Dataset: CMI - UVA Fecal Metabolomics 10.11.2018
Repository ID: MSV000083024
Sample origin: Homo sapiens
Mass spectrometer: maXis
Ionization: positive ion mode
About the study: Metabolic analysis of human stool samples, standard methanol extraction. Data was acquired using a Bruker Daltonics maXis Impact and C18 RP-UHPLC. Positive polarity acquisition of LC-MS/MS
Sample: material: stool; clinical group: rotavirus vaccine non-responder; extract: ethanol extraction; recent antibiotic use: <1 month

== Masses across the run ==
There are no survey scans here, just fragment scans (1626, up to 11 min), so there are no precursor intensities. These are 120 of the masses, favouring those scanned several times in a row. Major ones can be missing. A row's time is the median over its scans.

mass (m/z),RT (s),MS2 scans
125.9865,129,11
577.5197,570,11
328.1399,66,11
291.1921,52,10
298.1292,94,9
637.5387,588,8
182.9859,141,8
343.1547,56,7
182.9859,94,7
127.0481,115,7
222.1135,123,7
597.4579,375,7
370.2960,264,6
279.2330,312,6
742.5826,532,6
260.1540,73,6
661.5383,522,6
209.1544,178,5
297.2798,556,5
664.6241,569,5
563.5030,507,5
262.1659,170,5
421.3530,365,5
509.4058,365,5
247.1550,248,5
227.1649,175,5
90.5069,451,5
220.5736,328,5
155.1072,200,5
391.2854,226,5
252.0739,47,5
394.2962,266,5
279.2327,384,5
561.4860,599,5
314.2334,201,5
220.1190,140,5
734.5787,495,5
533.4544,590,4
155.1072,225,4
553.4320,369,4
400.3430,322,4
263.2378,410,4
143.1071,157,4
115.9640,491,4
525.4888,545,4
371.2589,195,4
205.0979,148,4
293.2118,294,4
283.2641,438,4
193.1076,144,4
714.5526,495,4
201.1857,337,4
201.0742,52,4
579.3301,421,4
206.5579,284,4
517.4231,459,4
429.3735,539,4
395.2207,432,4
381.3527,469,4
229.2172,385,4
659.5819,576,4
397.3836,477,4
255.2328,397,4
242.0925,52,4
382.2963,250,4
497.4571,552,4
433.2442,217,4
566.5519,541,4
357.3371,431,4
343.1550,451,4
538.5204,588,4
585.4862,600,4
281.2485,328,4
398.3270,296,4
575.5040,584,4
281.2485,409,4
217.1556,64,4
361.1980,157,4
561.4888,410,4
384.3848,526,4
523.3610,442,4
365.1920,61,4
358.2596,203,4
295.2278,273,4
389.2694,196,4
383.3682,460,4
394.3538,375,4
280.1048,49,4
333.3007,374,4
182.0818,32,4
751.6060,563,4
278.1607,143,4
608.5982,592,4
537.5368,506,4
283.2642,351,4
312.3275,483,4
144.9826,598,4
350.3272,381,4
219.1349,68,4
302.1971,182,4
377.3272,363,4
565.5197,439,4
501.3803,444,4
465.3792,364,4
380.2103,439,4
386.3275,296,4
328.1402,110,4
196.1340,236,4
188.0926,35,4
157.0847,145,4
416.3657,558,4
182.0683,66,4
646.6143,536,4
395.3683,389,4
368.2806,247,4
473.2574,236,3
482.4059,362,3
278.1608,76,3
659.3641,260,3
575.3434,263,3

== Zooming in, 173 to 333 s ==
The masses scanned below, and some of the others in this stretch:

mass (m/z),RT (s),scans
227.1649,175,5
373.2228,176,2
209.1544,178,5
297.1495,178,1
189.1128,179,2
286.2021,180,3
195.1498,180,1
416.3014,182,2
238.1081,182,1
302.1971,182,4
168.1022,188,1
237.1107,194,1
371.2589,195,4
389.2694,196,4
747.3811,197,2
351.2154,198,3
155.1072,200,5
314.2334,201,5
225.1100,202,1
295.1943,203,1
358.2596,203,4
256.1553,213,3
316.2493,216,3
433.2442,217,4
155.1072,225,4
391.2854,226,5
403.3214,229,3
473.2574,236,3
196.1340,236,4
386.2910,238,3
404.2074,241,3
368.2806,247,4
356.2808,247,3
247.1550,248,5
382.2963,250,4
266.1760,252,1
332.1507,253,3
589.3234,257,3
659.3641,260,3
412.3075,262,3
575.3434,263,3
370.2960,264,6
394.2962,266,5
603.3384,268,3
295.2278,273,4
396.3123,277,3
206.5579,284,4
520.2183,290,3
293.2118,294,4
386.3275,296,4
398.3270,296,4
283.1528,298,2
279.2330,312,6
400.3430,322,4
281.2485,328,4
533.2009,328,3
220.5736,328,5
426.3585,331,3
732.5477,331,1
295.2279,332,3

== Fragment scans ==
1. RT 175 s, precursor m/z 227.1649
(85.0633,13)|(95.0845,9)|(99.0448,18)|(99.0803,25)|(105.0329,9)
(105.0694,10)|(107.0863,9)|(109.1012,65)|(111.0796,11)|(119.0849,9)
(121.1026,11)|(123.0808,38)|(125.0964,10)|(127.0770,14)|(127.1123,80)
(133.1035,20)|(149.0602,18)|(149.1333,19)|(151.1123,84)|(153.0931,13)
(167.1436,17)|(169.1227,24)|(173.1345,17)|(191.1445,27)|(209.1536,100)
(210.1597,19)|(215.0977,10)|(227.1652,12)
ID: The ion is C13H23O3+.

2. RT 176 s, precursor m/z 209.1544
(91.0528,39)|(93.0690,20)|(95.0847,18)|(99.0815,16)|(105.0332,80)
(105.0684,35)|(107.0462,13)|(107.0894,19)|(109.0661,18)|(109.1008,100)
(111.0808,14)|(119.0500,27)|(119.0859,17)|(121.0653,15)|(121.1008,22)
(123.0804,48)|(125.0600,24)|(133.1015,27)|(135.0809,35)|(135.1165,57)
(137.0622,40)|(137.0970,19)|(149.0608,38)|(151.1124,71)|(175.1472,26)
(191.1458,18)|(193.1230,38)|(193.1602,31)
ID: Fragment formulas: 193.1230 C12H17O2+, 151.1124 C10H15O+, 135.1165 C10H15+, 123.0804 C8H11O+, 109.1008 C8H13+, 105.0332 C7H5O+. The ion is C13H21O2+.
Structure candidates for C13H20O2 [M+H]+, most likely first:
- CC(=O)C=CC12OC1(C)CCCC2(C)C 0.25
- Nectriatone C, CC(=O)C=CC1(C)C(C)CCC(=O)C1C 0.08
- none of these 0.67

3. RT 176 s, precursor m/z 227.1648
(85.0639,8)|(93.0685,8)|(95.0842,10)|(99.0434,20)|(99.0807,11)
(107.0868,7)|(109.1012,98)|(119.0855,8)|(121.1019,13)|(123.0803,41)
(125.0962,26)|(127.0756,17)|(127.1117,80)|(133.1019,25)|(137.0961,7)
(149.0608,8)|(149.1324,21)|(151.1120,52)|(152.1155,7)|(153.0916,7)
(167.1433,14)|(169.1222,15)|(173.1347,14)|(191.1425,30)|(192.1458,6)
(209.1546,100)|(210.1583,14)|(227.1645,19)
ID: Level 3: related to the [M+H]+ ion of 7-methylidene-10-oxo-4-propan-2-ylundec-5-enoic acid, C=C(C=CC(CCC(=O)O)C(C)C)CCC(C)=O, with -C2H2 (-26.0157 Da). Ion C13H23O3+, neutral C13H22O3. The link is tentative.

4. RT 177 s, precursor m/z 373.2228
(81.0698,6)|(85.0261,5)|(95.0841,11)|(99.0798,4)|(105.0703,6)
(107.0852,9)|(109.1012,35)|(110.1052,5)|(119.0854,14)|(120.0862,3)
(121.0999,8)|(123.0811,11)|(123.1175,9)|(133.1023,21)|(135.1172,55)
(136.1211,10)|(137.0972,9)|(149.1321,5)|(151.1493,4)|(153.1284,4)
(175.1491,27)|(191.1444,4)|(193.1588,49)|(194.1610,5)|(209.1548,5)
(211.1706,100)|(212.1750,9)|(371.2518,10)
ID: Peaks explained: 211.1706 C13H23O2+, 193.1588 C13H21O+, 135.1172 C10H15+. Level 2: C19H32O7 | [M+H]+ | CC1=C(CCC(C)OC2OC(CO)C(O)C(O)C2O)C(C)(C)CC(=O)C1 Ambiguous: 3,5,5-Trimethyl-4-[3-(beta-D-glucopyranosyloxy)butyl]-2-cyclohexene-1-one (CC1=CC(=O)CC(C)(C)C1CCC(C)OC1OC(CO)C(O)C(O)C1O) fits too.

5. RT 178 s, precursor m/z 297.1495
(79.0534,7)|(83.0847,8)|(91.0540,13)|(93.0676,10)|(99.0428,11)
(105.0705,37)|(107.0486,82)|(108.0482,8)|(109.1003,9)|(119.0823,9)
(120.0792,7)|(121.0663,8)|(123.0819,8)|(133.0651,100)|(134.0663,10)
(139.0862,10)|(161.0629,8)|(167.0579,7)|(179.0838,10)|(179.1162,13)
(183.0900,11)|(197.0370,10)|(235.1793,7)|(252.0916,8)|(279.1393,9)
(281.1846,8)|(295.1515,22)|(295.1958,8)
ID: The ion is C19H21O3+.

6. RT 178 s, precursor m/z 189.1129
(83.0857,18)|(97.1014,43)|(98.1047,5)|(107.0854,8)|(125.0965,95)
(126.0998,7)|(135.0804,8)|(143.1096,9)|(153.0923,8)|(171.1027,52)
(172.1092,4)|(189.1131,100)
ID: Assigned ions: 171.1027 C9H15O3+, 125.0965 C8H13O+, 97.1014 C7H13+. C9H16O4, seen as [M+H]+. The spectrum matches Azelaic acid, C(CCCCCCC(=O)O)C(=O)O (MSI level 2). Compound class: Fatty Acyls.

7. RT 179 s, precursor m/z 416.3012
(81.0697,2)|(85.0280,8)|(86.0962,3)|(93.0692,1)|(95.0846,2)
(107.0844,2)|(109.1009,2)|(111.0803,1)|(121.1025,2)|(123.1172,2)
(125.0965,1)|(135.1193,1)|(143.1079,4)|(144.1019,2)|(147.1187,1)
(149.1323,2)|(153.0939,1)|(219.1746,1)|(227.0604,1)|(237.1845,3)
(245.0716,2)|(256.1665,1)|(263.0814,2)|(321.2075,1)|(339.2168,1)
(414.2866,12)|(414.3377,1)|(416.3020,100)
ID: Assigned product ions: 237.1845 C15H25O2+, 143.1079 C8H15O2+, 86.0962 C5H12N+, 85.0280 C4H5O2+. acylcarnitine; CAR 15:1;O2; C22H41NO6; [M+H]+. Only the carbons, unsaturation and extra oxygens of the chain are known.

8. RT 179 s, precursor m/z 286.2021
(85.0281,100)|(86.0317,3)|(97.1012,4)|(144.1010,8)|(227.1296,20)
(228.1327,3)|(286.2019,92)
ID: [M+H]+ of CAR 8:1, C15H27NO4 (rule-based lipid annotation). Double-bond position and branching are not determined.

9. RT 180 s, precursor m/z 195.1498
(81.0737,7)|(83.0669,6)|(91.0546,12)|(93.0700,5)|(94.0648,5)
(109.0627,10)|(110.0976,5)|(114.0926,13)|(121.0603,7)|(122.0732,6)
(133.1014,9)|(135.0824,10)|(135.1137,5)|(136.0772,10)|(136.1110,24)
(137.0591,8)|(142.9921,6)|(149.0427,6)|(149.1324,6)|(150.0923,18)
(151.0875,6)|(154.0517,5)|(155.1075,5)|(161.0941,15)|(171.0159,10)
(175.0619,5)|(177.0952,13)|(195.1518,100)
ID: Losses from the precursor: C2H7N to 150.0923, C3H9N to 136.0772. Fragments with one fitting formula: 151.0875 C8H11N2O+, 150.0923 C9H12NO+, 149.1324 C11H17+, 133.1014 C10H13+, 91.0546 C7H7+. Often a marker: 91.0546 (benzyl or tropylium); isomers are possible. No confident formula. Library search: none.

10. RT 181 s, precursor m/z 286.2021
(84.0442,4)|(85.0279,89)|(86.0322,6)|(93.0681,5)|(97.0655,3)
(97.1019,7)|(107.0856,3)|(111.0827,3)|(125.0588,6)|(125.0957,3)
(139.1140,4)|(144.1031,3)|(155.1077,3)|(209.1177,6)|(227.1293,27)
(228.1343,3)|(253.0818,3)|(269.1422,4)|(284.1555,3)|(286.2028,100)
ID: Assigned ions: 227.1293 C12H19O4+, 97.1019 C7H13+, 85.0279 C4H5O2+. Lipid: CAR 8:1 (C15H27NO4, [M+H]+).

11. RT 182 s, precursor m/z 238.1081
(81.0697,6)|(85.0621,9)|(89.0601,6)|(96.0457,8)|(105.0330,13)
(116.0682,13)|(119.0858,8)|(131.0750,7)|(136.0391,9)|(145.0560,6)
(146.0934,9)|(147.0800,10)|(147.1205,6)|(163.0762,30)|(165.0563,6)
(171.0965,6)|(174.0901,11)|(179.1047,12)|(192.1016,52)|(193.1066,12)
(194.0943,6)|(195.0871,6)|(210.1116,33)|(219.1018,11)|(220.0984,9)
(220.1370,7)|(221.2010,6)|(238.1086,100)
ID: Losses from the precursor: H2O to 220.0984, CH2O2 to 192.1016, C2H5NO2 to 163.0762. Peaks explained: 192.1016 C11H14NO2+, 163.0762 C10H11O2+, 105.0330 C7H5O+. The ion is C12H16NO4+.

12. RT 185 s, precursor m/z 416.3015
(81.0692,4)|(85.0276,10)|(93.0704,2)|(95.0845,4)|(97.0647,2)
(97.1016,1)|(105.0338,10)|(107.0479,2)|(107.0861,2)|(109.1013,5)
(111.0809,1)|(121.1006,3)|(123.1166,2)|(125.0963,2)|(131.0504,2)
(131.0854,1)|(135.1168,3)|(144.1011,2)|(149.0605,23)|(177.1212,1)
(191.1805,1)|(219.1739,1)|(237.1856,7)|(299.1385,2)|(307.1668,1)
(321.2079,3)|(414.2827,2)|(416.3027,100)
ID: Fragments: 149.0605 C9H9O2+, 105.0338 C7H5O+. CAR 15:1;O2, C22H41NO6, [M+H]+; acylcarnitine by its class-specific fragments.

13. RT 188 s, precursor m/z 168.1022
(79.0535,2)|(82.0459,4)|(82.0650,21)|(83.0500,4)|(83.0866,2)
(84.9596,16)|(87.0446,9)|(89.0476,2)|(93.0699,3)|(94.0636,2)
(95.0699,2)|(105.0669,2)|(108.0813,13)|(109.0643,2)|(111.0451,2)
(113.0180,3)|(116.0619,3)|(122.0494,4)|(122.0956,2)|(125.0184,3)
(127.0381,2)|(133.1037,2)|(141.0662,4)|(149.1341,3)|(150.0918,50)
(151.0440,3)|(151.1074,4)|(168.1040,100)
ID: Losses from the precursor: H2O to 150.0918, C2H4O2 to 108.0813. Fragments with one fitting formula: 150.0918 C9H12NO+, 108.0813 C7H10N+, 87.0446 C4H7O2+, 83.0500 C5H7O+, 82.0650 C5H8N+. No confident formula. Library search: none.

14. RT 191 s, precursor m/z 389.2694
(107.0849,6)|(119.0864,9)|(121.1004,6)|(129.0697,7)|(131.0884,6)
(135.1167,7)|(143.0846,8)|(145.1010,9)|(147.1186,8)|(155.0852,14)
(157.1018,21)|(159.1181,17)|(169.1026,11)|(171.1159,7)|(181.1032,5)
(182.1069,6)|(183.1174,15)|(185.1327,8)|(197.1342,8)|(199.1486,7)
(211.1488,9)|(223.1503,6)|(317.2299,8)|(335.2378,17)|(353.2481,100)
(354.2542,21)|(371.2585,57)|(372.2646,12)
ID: Assigned product ions: 371.2585 C24H35O3+, 353.2481 C24H33O2+, 157.1018 C12H13+. The ion is C24H37O4+. Likely class: Steroids and steroid derivatives.

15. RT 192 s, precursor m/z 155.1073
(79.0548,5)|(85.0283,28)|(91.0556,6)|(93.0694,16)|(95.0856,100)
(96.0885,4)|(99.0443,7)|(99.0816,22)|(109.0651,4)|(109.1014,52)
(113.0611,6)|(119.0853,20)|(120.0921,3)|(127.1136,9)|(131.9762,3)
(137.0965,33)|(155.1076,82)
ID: The ion is C9H15O2+.

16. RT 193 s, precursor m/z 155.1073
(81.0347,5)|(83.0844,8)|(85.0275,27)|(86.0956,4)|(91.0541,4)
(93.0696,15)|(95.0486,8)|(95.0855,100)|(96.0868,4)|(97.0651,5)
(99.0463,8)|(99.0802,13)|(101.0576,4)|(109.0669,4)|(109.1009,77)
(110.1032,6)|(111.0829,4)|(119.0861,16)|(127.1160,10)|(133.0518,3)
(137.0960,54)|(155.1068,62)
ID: The ion is C9H15O2+.

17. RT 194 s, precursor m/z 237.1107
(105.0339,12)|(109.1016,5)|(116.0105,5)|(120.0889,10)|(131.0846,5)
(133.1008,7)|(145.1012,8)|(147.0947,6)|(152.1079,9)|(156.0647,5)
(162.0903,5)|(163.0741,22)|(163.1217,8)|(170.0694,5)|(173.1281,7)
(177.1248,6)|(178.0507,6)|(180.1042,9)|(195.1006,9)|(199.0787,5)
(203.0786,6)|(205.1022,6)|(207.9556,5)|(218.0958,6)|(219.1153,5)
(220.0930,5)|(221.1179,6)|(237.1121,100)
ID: Losses from the precursor: C2H2O to 195.1006. Fragments with one fitting formula: 145.1012 C11H13+, 133.1008 C10H13+, 109.1016 C8H13+. No confident formula. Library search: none.

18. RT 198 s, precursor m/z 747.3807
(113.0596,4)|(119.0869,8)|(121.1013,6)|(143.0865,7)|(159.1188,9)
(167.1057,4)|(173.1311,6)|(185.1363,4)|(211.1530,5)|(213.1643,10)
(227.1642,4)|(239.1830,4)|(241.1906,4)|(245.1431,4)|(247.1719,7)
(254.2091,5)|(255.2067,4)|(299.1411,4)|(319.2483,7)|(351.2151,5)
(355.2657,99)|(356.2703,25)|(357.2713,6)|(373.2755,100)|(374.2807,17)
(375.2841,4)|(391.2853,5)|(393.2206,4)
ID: Fragments: 373.2755 C24H37O3+, 213.1643 C16H21+, 143.0865 C11H11+. Ion C36H59O16+, likely [M+H]+ of C36H58O16; structure open.

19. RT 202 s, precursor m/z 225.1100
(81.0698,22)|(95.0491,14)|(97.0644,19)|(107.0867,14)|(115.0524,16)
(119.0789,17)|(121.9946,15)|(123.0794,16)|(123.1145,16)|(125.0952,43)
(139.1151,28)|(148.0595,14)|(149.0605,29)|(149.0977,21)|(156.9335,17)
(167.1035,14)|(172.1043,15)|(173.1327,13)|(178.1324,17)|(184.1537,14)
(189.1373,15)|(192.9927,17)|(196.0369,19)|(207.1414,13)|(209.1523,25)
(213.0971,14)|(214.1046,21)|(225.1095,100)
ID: The ion is C10H18NaO4+. This ion alone may not settle the call.

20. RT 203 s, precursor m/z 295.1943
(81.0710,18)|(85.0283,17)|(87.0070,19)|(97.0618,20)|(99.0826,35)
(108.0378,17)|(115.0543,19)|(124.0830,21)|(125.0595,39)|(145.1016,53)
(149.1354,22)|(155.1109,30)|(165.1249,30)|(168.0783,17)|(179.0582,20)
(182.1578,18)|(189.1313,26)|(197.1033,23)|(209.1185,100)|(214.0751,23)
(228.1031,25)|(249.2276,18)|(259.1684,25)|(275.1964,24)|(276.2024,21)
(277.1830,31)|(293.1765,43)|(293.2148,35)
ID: Losses from the precursor: H2O to 277.1830, C6H10O4 to 149.1354. Fragments with one fitting formula: 145.1016 C11H13+, 85.0283 C4H5O2+. No confident formula. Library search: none.

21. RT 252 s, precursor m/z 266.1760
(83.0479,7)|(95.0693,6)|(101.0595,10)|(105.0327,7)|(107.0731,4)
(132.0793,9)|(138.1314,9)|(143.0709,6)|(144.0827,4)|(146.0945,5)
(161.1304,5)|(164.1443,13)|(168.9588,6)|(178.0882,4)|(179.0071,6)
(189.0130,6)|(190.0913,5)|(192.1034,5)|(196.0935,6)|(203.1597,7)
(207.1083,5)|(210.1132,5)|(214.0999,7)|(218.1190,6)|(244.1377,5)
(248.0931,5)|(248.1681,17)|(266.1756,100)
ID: Losses from the precursor: C4H8 to 210.1132. Ion C15H24NO3+, likely [M+H]+ of C15H23NO3; structure open.

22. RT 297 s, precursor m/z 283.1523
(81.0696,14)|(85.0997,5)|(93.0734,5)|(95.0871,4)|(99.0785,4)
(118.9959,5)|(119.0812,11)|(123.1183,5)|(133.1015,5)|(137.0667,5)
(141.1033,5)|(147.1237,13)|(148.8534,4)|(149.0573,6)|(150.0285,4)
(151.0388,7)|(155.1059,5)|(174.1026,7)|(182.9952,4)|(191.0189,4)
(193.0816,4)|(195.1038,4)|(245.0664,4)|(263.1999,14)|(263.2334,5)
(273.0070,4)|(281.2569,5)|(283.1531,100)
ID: Fragments with one fitting formula: 174.1026 C10H12N3+, 147.1237 C5H15N4O+, 133.1015 C10H13+, 119.0812 C4H11N2O2+, 81.0696 C6H9+. No confident formula. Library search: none.

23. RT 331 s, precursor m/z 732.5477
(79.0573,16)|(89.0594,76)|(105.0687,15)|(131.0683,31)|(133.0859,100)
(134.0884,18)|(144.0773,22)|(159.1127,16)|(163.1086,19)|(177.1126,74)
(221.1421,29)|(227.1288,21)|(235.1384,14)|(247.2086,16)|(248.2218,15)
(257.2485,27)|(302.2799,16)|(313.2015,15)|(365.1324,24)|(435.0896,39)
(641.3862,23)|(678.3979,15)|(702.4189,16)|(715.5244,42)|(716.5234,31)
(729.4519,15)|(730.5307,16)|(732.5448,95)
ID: Assigned ions: 133.0859 C6H13O3+, 89.0594 C4H9O2+. Best ion formula, uncertain: C36H78NO13+.

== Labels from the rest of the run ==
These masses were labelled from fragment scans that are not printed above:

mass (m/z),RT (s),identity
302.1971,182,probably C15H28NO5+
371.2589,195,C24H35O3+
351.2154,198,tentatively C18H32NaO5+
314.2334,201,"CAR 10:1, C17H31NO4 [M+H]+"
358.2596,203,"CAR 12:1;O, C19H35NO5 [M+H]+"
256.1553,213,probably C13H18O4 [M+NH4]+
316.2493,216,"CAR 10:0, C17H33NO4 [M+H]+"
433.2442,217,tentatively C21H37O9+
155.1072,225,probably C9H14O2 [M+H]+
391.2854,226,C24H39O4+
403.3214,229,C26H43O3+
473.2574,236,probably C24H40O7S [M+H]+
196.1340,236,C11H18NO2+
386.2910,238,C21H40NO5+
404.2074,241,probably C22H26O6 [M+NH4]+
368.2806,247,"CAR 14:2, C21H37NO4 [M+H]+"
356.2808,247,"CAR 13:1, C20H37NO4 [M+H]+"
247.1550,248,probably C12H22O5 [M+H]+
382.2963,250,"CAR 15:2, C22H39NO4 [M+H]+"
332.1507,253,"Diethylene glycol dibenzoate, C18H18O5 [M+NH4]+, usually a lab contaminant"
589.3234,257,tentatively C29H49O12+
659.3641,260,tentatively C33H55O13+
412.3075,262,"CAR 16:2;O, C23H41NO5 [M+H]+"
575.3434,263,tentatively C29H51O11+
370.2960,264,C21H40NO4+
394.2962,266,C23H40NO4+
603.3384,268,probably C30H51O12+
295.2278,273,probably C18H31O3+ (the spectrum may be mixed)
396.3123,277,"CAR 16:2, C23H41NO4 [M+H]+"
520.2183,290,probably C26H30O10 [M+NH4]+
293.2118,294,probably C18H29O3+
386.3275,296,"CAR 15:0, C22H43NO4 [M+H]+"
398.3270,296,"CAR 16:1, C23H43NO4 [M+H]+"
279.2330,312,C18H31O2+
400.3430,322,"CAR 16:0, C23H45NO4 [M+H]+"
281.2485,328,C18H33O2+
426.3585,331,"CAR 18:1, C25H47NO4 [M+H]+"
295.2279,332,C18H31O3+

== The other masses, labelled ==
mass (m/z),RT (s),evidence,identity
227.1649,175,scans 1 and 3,probably C13H22O3 [M+H]+
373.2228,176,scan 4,"putatively CC1=C(CCC(C)OC2OC(CO)C(O)C(O)C2O)C(C)(C)CC(=O)C1 or an isomer, C19H32O7 [M+H]+"
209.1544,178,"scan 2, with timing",probably [M+H-H2O]+ of the molecule that gives 227.1649 (C13H22O3)
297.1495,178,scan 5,C19H21O3+
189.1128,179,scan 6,"putatively Azelaic acid, C9H16O4 [M+H]+"
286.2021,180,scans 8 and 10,"CAR 8:1, C15H27NO4 [M+H]+"
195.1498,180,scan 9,unlabelled
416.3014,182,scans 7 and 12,"CAR 15:1;O2, C22H41NO6 [M+H]+"
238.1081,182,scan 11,probably C12H16NO4+
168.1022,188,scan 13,unlabelled
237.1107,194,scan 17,unlabelled
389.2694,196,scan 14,C24H37O4+
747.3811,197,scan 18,probably C36H58O16 [M+H]+
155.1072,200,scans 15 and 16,C9H15O2+
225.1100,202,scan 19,probably C10H18NaO4+
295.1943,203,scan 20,unlabelled
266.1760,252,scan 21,probably C15H23NO3 [M+H]+
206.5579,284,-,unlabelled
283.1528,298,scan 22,unlabelled
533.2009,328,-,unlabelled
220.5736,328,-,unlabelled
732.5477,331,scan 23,tentatively C36H78NO13+

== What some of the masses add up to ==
- At 175 s, 2 masses probably come from one molecule, C13H22O3: 227.1649 [M+H]+ and 209.1544 [M+H-H2O]+.